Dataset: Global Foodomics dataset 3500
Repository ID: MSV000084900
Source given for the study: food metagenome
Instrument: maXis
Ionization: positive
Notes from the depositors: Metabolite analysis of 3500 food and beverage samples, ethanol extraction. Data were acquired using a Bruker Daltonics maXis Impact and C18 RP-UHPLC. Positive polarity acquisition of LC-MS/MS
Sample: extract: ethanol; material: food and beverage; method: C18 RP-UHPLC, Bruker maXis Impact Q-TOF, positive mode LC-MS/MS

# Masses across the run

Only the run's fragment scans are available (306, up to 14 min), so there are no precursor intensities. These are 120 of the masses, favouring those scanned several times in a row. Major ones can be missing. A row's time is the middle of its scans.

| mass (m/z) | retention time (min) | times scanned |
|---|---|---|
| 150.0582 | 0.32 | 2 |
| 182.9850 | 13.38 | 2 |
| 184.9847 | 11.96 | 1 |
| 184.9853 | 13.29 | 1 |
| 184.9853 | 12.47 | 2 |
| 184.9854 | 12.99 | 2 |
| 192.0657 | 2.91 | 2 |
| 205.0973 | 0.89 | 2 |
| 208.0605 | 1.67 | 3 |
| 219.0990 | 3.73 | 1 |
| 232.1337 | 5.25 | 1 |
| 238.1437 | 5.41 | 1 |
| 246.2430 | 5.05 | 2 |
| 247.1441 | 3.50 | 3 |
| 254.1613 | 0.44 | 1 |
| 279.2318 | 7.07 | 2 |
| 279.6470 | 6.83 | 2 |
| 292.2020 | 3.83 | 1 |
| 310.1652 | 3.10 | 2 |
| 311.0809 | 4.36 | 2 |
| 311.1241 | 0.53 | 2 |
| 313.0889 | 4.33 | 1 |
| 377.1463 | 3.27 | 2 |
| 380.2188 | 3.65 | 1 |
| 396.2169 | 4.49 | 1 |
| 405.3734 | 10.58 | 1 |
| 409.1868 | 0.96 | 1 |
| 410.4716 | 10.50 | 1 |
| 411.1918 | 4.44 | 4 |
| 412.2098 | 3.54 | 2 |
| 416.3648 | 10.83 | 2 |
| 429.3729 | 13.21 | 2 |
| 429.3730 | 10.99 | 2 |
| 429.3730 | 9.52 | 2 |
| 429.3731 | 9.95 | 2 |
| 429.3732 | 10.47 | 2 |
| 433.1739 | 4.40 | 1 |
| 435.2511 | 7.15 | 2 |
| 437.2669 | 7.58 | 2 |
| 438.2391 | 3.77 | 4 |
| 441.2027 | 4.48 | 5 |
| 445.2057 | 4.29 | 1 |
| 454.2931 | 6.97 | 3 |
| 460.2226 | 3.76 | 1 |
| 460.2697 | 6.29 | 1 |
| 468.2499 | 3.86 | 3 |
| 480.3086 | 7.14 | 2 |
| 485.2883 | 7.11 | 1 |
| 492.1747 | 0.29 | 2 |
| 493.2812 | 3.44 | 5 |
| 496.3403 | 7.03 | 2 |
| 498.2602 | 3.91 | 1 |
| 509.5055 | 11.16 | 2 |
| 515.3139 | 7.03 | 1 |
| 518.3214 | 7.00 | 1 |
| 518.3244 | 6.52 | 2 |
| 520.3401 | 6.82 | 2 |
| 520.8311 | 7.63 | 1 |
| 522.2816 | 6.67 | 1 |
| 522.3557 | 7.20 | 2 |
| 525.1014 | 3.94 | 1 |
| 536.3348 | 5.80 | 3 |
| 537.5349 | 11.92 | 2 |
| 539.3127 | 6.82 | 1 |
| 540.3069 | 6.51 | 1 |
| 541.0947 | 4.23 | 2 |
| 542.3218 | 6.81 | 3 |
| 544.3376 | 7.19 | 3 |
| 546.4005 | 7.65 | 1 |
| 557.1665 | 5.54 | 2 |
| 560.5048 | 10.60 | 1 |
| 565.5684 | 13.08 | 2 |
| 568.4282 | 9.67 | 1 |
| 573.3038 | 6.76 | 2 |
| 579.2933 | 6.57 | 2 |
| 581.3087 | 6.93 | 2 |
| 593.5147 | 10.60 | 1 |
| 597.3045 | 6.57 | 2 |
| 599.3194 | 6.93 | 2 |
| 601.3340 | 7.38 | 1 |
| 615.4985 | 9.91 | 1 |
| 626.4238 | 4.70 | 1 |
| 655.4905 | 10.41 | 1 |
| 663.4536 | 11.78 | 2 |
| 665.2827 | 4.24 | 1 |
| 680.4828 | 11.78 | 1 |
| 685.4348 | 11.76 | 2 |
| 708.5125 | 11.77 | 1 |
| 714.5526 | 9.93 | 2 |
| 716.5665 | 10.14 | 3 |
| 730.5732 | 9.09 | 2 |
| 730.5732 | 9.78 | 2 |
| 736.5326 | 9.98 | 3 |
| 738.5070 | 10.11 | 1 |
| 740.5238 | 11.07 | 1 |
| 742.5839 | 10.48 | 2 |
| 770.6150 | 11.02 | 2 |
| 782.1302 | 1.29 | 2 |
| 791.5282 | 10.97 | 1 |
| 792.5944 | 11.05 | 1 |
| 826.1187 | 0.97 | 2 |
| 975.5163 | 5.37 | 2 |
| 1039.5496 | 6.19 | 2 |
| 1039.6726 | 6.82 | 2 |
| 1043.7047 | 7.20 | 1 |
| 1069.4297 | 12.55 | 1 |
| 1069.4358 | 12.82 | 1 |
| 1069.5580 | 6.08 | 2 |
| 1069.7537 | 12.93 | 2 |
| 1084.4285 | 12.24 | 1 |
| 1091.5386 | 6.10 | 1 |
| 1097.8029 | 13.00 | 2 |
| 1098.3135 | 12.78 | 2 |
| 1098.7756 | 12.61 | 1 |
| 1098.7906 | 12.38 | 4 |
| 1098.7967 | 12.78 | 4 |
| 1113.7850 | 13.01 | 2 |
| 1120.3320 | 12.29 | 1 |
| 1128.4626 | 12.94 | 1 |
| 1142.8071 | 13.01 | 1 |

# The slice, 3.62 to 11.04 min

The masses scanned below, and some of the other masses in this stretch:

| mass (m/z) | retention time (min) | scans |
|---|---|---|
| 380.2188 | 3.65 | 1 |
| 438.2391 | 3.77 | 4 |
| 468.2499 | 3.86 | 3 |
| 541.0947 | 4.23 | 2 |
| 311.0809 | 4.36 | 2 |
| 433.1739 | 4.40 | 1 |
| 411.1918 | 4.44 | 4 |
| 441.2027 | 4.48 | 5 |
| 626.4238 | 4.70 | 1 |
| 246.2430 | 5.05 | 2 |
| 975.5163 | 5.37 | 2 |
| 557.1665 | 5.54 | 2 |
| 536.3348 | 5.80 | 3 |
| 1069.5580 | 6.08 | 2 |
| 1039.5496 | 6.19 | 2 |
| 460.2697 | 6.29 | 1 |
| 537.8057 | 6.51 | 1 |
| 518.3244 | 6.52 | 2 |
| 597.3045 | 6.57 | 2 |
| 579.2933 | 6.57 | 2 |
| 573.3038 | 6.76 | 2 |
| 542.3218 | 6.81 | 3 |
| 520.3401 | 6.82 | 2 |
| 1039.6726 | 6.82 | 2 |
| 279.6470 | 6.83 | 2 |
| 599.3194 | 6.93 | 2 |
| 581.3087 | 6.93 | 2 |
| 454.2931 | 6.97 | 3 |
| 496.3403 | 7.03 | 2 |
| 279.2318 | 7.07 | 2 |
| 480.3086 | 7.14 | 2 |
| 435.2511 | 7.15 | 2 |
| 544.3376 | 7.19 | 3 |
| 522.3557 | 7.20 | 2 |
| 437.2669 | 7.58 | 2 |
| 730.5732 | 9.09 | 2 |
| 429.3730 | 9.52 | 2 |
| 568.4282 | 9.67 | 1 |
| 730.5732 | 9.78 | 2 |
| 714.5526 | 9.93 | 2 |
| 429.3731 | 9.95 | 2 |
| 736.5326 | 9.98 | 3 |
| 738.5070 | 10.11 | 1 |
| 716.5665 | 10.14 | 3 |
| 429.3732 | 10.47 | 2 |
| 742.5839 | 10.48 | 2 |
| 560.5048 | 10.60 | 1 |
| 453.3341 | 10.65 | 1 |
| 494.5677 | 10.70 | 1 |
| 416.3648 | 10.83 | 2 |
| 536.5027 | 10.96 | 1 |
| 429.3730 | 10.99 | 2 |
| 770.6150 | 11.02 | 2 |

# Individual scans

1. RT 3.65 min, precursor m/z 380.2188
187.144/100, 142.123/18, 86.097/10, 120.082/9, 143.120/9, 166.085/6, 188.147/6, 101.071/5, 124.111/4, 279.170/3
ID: Ion C19H30N3O5+, likely [M+H]+ of C19H29N3O5; structure open. Estimated probability 0.92. Class: Polypeptides.
Peaks:
m/z 187.144 C9H19N2O2+
m/z 142.123 C8H16NO+
m/z 124.111 C8H14N+
m/z 120.082 C8H10N+
m/z 101.071 C4H9N2O+
m/z 86.097 C5H12N+
Ranked candidates for C19H29N3O5 [M+H]+:
0.12 Thr-Leu-Phe, CC(C)CC(NC(=O)C(N)C(C)O)C(=O)NC(Cc1ccccc1)C(=O)O
0.11 Thr-Ile-Phe, CCC(C)C(NC(=O)C(N)C(C)O)C(=O)NC(Cc1ccccc1)C(=O)O
0.77 other

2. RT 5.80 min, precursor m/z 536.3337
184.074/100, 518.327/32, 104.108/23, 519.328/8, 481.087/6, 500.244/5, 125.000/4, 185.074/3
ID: Ion C26H51NO8P+, likely [M+H]+ of C26H50NO8P; structure open. Estimated probability 0.80.
Peaks:
m/z 184.074 C5H15NO4P+

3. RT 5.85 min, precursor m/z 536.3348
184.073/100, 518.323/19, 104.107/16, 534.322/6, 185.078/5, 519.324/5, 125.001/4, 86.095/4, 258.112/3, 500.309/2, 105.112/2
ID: Ion C26H51NO8P+, likely [M+H]+ of C26H50NO8P; structure open. Estimated probability 0.79.
Peaks:
m/z 518.323 C26H49NO7P+
m/z 184.073 C5H15NO4P+
m/z 125.001 C2H6O4P+
m/z 104.107 C5H14NO+

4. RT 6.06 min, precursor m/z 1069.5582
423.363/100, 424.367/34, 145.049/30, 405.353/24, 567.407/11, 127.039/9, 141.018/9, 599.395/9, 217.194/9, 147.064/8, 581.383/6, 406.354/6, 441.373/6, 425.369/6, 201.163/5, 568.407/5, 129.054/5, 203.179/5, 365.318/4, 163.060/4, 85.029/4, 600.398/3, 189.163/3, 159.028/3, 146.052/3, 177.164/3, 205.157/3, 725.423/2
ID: Likely Soyasaponin bg, CC1=C(O)C(=O)CC(OC2CC(C)(C)CC3C4=CCC5C6(C)CCC(OC7OC(C(=O)O)C(O)C(O)C7OC7OC(CO)C(O)C(O)C7OC7OC(C)C(O)C(O)C7O)C(C)(CO)C6CCC5(C)C4(C)CCC23C)O1 or a close isomer (C54H84O21, [M+H]+). Estimated probability 0.72.
Peaks:
m/z 599.395 C36H55O7+
m/z 441.373 C30H49O2+
m/z 423.363 C30H47O+
m/z 405.353 C30H45+
m/z 217.194 C16H25+
m/z 203.179 C15H23+
m/z 201.163 C15H21+
m/z 163.060 C6H11O5+
m/z 147.064 C6H11O4+
m/z 145.049 C6H9O4+
m/z 141.018 C6H5O4+
m/z 129.054 C6H9O3+
m/z 127.039 C6H7O3+

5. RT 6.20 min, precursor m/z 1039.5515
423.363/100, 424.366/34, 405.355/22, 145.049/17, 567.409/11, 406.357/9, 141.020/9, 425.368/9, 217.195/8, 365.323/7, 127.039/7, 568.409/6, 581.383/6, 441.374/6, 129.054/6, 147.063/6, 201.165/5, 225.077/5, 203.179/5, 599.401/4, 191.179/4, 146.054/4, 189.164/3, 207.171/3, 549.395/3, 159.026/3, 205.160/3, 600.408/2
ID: Likely 3-Rha(1-2)Ara(1-2)GluA-22-DDMP Soyasaponenol B (NMR), CC1=C(O)C(=O)CC(OC2CC(C)(C)CC3C4=CCC5C6(C)CCC(OC7OC(C(=O)O)C(O)C(O)C7OC7OCC(O)C(O)C7OC7OC(C)C(O)C(O)C7O)C(C)(CO)C6CCC5(C)C4(C)CCC23C)O1 or a close isomer (C53H82O20, [M+H]+). Estimated probability 0.80.
Peaks:
m/z 599.401 C29H59O12+
m/z 581.383 C36H53O6+
m/z 441.374 C30H49O2+
m/z 423.363 C30H47O+
m/z 225.077 C11H13O5+
m/z 217.195 C16H25+
m/z 203.179 C15H23+
m/z 191.179 C14H23+
m/z 145.049 C6H9O4+
m/z 129.054 C6H9O3+
m/z 127.039 C6H7O3+

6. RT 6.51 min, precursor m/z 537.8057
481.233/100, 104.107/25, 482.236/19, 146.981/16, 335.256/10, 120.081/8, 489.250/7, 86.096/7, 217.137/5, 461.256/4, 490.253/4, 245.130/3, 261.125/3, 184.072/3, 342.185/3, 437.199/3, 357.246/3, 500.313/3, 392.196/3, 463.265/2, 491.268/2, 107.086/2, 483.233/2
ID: By mass alone: 120.081 C8H10N+, 104.107 C5H14NO+.

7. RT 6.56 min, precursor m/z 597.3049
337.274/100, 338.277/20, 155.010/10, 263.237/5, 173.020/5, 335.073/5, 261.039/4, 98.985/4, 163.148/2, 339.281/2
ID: Tentatively the lipid LPI 18:2 (C27H49O12P, [M+H]+). Estimated probability 0.67.
Peaks:
m/z 337.274 C21H37O3+
m/z 335.073 C9H20O11P+
m/z 263.237 C18H31O+
m/z 261.039 C13H9O6+
m/z 155.010 C3H8O5P+

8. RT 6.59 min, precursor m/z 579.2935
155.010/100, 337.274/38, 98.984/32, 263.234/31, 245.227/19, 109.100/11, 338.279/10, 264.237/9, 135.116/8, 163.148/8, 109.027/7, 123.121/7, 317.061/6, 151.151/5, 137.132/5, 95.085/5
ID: Appears at about the same time as scan 7, and the two masses fit one molecule, C27H49O12P, as [M+H]+ there and [M+H-H2O]+ here. That would make the ion C27H48O11P+.
Peaks:
m/z 337.274 C21H37O3+
m/z 245.227 C18H29+
m/z 163.148 C12H19+
m/z 155.010 C3H8O5P+
m/z 137.132 C10H17+
m/z 135.116 C10H15+
m/z 98.984 H4O4P+
m/z 95.085 C7H11+

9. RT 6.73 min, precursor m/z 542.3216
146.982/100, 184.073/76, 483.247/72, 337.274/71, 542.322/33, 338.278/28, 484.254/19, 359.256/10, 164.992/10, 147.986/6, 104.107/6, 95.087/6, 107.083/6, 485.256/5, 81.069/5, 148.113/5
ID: Ion C26H50NNaO7P+, likely [M+Na]+ of C26H50NO7P; structure open. Estimated probability 0.84.
Peaks:
m/z 542.322 C26H50NNaO7P+ precursor
m/z 483.247 C23H41NaO7P+
m/z 359.256 C21H36NaO3+
m/z 337.274 C21H37O3+
m/z 164.992 C2H7NaO5P+
m/z 148.113 C10H14N+
m/z 146.982 C2H5NaO4P+
m/z 104.107 C5H14NO+
m/z 81.069 C6H9+

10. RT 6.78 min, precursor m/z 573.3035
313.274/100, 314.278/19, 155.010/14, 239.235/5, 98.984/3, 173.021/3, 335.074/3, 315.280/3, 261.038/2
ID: Probably LPI 16:0, C25H49O12P, as [M+H]+. Estimated probability 0.90.
Peaks:
m/z 313.274 C19H37O3+
m/z 155.010 C3H8O5P+

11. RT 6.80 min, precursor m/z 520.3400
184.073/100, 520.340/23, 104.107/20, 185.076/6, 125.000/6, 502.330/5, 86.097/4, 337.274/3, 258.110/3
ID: Elutes with scan 9, and the two masses fit one molecule, C26H50NO7P, as [M+Na]+ there and [M+H]+ here. LPC 18:2, C26H50NO7P, [M+H]+; lysophosphatidylcholine by its class-specific fragments. The chain is known only by its carbons and double bonds.
Peaks:
m/z 520.340 C26H51NO7P+ precursor
m/z 502.330 C26H49NO6P+
m/z 184.073 C5H15NO4P+
m/z 125.000 C2H6O4P+
m/z 104.107 C5H14NO+

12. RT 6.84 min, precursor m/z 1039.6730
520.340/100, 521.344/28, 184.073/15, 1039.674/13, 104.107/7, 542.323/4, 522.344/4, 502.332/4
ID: Elutes with scan 11, and together they fit one molecule, C26H50NO7P, as [M+H]+ there and [2M+H]+ here. So this ion is probably C52H101N2O14P2+.

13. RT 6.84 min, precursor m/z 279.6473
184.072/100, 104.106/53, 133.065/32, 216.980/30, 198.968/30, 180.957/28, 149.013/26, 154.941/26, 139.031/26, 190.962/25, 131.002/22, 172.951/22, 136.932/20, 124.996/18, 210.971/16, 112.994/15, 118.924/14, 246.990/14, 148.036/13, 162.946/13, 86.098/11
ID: Likely inorganic or metal-containing ion. This scan alone may not settle the call. Estimated probability 0.67.

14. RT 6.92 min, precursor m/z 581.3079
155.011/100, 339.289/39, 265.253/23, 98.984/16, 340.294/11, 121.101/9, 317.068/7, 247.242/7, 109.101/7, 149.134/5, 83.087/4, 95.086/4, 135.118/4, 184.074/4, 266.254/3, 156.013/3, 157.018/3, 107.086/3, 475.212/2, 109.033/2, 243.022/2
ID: Tentatively the lipid LPI 18:1 (C27H51O12P, [M+H-H2O]+). Estimated probability 0.54.
Peaks:
m/z 339.289 C21H39O3+
m/z 265.253 C18H33O+
m/z 247.242 C18H31+
m/z 155.011 C3H8O5P+
m/z 121.101 C9H13+
m/z 109.101 C8H13+
m/z 98.984 H4O4P+
m/z 95.086 C7H11+

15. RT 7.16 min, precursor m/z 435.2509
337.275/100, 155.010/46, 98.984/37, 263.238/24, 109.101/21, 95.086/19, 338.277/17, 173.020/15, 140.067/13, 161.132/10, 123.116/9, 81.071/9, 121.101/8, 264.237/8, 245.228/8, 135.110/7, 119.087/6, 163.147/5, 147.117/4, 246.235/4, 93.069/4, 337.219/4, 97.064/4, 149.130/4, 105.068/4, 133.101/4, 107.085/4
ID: Tentatively the lipid LPA 18:2 (C21H39O7P, [M+H]+). Estimated probability 0.57.
Peaks:
m/z 337.275 C21H37O3+
m/z 161.132 C12H17+
m/z 155.010 C3H8O5P+
m/z 147.117 C11H15+
m/z 123.116 C9H15+
m/z 121.101 C9H13+
m/z 109.101 C8H13+
m/z 98.984 H4O4P+
m/z 97.064 C6H9O+
m/z 95.086 C7H11+
m/z 93.069 C7H9+
m/z 81.071 C6H9+

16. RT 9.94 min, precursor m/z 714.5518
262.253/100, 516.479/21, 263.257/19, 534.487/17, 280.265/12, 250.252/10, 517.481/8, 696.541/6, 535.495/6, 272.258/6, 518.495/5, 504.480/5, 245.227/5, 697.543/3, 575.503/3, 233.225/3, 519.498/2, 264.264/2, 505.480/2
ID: Tentatively the lipid HexCer 34:2;O3 (C40H75NO9, [M+H]+). Estimated probability 0.53.
Peaks:
m/z 696.541 C40H74NO8+
m/z 534.487 C34H64NO3+
m/z 518.495 C34H64NO2+
m/z 516.479 C34H62NO2+
m/z 272.258 C16H34NO2+
m/z 262.253 C18H32N+
m/z 245.227 C18H29+

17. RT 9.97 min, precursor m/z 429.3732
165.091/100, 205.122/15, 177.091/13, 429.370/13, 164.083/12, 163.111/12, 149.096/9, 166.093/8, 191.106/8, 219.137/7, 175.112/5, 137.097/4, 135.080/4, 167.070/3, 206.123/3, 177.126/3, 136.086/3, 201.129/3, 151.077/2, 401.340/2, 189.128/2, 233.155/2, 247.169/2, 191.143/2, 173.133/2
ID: Ion C29H49O2+, likely [M+H]+ of C29H48O2; structure open. Estimated probability 0.74. Class: Prenol lipids.
Peaks:
m/z 429.370 C29H49O2+ precursor
m/z 219.137 C14H19O2+
m/z 205.122 C13H17O2+
m/z 191.106 C12H15O2+
m/z 177.091 C11H13O2+
m/z 175.112 C12H15O+
m/z 165.091 C10H13O2+
m/z 164.083 C10H12O2+•
m/z 163.111 C11H15O+
m/z 149.096 C10H13O+
m/z 137.097 C9H13O+

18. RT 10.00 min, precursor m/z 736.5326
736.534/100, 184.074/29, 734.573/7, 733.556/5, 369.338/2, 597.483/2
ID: Appears at about the same time as scan 16, and the two masses fit one molecule, C40H75NO9, as [M+H]+ there and [M+Na]+ here. Going by this scan only: Candidate ion formulas, none certain: C40H75NNaO9+ 0.12.

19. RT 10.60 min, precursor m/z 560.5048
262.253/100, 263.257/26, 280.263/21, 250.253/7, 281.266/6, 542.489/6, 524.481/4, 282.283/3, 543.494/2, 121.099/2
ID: Tentatively the lipid Cer 36:4;O2 (C36H65NO3, [M+H]+). Estimated probability 0.51.
Peaks:
m/z 280.263 C18H34NO+
m/z 262.253 C18H32N+
m/z 250.253 C17H32N+

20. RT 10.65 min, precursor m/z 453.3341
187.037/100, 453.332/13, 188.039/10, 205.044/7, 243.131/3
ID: Tentative composition C28H46NaO3+. Estimated probability 0.58.
Peaks:
m/z 453.332 C28H46NaO3+ precursor
m/z 187.037 C9H8NaO3+
Ranked candidates for C28H46O3 [M+Na]+:
0.11 Cc1c(O)cc2c(c1C=O)OC(C)(CCCC(C)CCCC(C)CCCC(C)C)CC2
0.10 Cc1cc(O)c(C=O)c2c1OC(C)(CCCC(C)CCCC(C)CCCC(C)C)CC2
0.06 CC(=O)c1c(O)ccc2c1OC(C)(CCCC(C)CCCC(C)CCCC(C)C)CC2
0.04 CC(=O)c1cc2c(cc1O)OC(C)(CCCC(C)CCCC(C)CCCC(C)C)CC2
0.69 other

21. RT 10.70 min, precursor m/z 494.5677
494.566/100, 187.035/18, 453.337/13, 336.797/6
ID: Tentative composition C34H72N+. This scan alone may not settle the call.

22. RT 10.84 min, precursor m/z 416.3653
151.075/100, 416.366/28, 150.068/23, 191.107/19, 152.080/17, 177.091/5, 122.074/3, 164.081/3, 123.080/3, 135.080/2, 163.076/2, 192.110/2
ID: Candidate ion formulas, none certain: C24H51NO2P+ 0.21.

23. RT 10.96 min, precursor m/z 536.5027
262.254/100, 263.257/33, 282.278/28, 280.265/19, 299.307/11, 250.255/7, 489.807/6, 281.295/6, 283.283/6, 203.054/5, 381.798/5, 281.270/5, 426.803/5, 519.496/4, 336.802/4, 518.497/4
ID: Ion C34H66NO3+, likely [M+H]+ of C34H65NO3; structure open. This scan alone may not settle the call. Estimated probability 0.81.
Peaks:
m/z 282.278 C18H36NO+
m/z 262.254 C18H32N+

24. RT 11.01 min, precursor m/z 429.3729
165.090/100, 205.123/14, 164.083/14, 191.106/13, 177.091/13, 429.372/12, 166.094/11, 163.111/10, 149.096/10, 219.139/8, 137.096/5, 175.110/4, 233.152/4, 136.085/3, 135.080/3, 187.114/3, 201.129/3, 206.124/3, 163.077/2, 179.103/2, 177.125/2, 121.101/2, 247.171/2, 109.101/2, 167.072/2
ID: Ion C29H49O2+, likely [M+H]+ of C29H48O2; structure open. Estimated probability 0.74.
Peaks:
m/z 429.372 C29H49O2+ precursor
m/z 219.139 C14H19O2+
m/z 205.123 C13H17O2+
m/z 191.106 C12H15O2+
m/z 177.091 C11H13O2+
m/z 165.090 C10H13O2+
m/z 164.083 C10H12O2+•
m/z 149.096 C10H13O+
m/z 137.096 C9H13O+

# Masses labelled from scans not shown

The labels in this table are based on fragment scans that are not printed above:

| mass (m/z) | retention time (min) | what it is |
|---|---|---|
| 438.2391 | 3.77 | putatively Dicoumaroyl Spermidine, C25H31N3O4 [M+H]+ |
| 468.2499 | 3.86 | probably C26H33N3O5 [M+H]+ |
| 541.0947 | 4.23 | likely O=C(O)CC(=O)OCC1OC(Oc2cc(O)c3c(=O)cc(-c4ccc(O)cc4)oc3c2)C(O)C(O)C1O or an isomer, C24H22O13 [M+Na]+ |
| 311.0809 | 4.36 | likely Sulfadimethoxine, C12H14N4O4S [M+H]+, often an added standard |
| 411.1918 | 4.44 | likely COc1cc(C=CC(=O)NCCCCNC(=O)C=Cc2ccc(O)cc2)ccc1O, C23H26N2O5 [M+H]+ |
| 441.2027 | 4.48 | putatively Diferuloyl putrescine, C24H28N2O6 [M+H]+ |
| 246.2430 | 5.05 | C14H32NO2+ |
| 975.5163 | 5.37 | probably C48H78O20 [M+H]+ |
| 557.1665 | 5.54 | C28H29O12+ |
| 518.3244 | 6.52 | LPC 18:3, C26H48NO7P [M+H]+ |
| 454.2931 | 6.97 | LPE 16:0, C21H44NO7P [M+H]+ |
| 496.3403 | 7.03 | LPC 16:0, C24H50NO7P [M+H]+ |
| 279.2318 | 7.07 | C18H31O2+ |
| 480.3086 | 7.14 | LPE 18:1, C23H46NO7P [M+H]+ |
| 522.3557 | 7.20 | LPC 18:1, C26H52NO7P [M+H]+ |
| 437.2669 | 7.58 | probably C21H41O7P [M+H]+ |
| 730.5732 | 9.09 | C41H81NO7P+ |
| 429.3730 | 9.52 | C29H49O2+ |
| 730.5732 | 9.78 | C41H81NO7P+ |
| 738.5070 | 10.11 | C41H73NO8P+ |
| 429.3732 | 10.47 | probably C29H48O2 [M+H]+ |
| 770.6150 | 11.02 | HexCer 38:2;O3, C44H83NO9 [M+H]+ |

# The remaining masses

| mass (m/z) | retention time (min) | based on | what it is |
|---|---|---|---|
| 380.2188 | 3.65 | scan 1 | probably C19H29N3O5 [M+H]+ |
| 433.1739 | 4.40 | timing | probably [M+Na]+ of the molecule that gives 411.1918 (C23H26N2O5) |
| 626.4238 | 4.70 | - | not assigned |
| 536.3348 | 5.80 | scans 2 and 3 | probably C26H50NO8P [M+H]+ |
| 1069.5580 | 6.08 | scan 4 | likely Soyasaponin bg or an isomer, C54H84O21 [M+H]+ |
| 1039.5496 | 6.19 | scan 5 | likely 3-Rha(1-2)Ara(1-2)GluA-22-DDMP Soyasaponenol B (NMR) or an isomer, C53H82O20 [M+H]+ |
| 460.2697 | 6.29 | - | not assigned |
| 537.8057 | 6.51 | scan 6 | not assigned |
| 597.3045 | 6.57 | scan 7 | tentatively LPI 18:2, C27H49O12P [M+H]+ |
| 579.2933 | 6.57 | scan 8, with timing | probably [M+H-H2O]+ of the molecule that gives 597.3045 (tentatively LPI 18:2) |
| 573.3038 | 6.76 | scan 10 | likely LPI 16:0, C25H49O12P [M+H]+ |
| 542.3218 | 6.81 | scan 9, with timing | probably [M+Na]+ of the molecule that gives 520.3401 (LPC 18:2) |
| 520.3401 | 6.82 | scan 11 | LPC 18:2, C26H50NO7P [M+H]+ |
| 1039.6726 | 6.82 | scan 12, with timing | probably [2M+H]+ of the molecule that gives 520.3401 (LPC 18:2) |
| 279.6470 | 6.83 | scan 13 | probably an inorganic or metal-containing ion |
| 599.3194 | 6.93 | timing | probably [M+H]+ of the molecule that gives 581.3087 (tentatively LPI 18:1) |
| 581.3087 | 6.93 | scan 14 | tentatively LPI 18:1, C27H51O12P [M+H-H2O]+ |
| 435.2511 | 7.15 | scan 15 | tentatively LPA 18:2, C21H39O7P [M+H]+ |
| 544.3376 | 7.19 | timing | probably [M+Na]+ of the molecule that gives 522.3557 (LPC 18:1) |
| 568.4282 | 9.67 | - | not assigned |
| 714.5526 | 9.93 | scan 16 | tentatively HexCer 34:2;O3, C40H75NO9 [M+H]+ |
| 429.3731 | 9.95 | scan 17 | probably C29H48O2 [M+H]+ |
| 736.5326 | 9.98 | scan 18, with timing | probably [M+Na]+ of the molecule that gives 714.5526 (tentatively HexCer 34:2;O3) |
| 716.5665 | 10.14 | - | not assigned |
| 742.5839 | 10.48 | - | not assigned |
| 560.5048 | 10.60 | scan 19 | tentatively Cer 36:4;O2, C36H65NO3 [M+H]+ |
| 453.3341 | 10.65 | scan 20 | tentatively C28H46NaO3+ |
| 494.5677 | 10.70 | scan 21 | tentatively C34H72N+ |
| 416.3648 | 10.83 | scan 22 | not assigned |
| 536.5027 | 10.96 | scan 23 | probably C34H65NO3 [M+H]+ |
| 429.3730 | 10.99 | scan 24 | probably C29H48O2 [M+H]+ |

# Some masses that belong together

- At 4.44 min, 2 masses probably come from one molecule, likely COc1cc(C=CC(=O)NCCCCNC(=O)C=Cc2ccc(O)cc2)ccc1O (C23H26N2O5): 411.1918 [M+H]+ and 433.1739 [M+Na]+.
- At 6.57 min, 2 masses probably come from one molecule, tentatively LPI 18:2 (C27H49O12P): 597.3045 [M+H]+ and 579.2933 [M+H-H2O]+.
- At 6.82 min, 3 masses probably come from one molecule, LPC 18:2 (C26H50NO7P): 520.3401 [M+H]+, 542.3218 [M+Na]+ and 1039.6726 [2M+H]+.
- At 6.93 min, 2 masses probably come from one molecule, tentatively LPI 18:1 (C27H51O12P): 581.3087 [M+H-H2O]+ and 599.3194 [M+H]+.
- At 7.20 min, 2 masses probably come from one molecule, LPC 18:1 (C26H52NO7P): 522.3557 [M+H]+ and 544.3376 [M+Na]+.
- At 9.93 min, 2 masses probably come from one molecule, tentatively HexCer 34:2;O3 (C40H75NO9): 714.5526 [M+H]+ and 736.5326 [M+Na]+.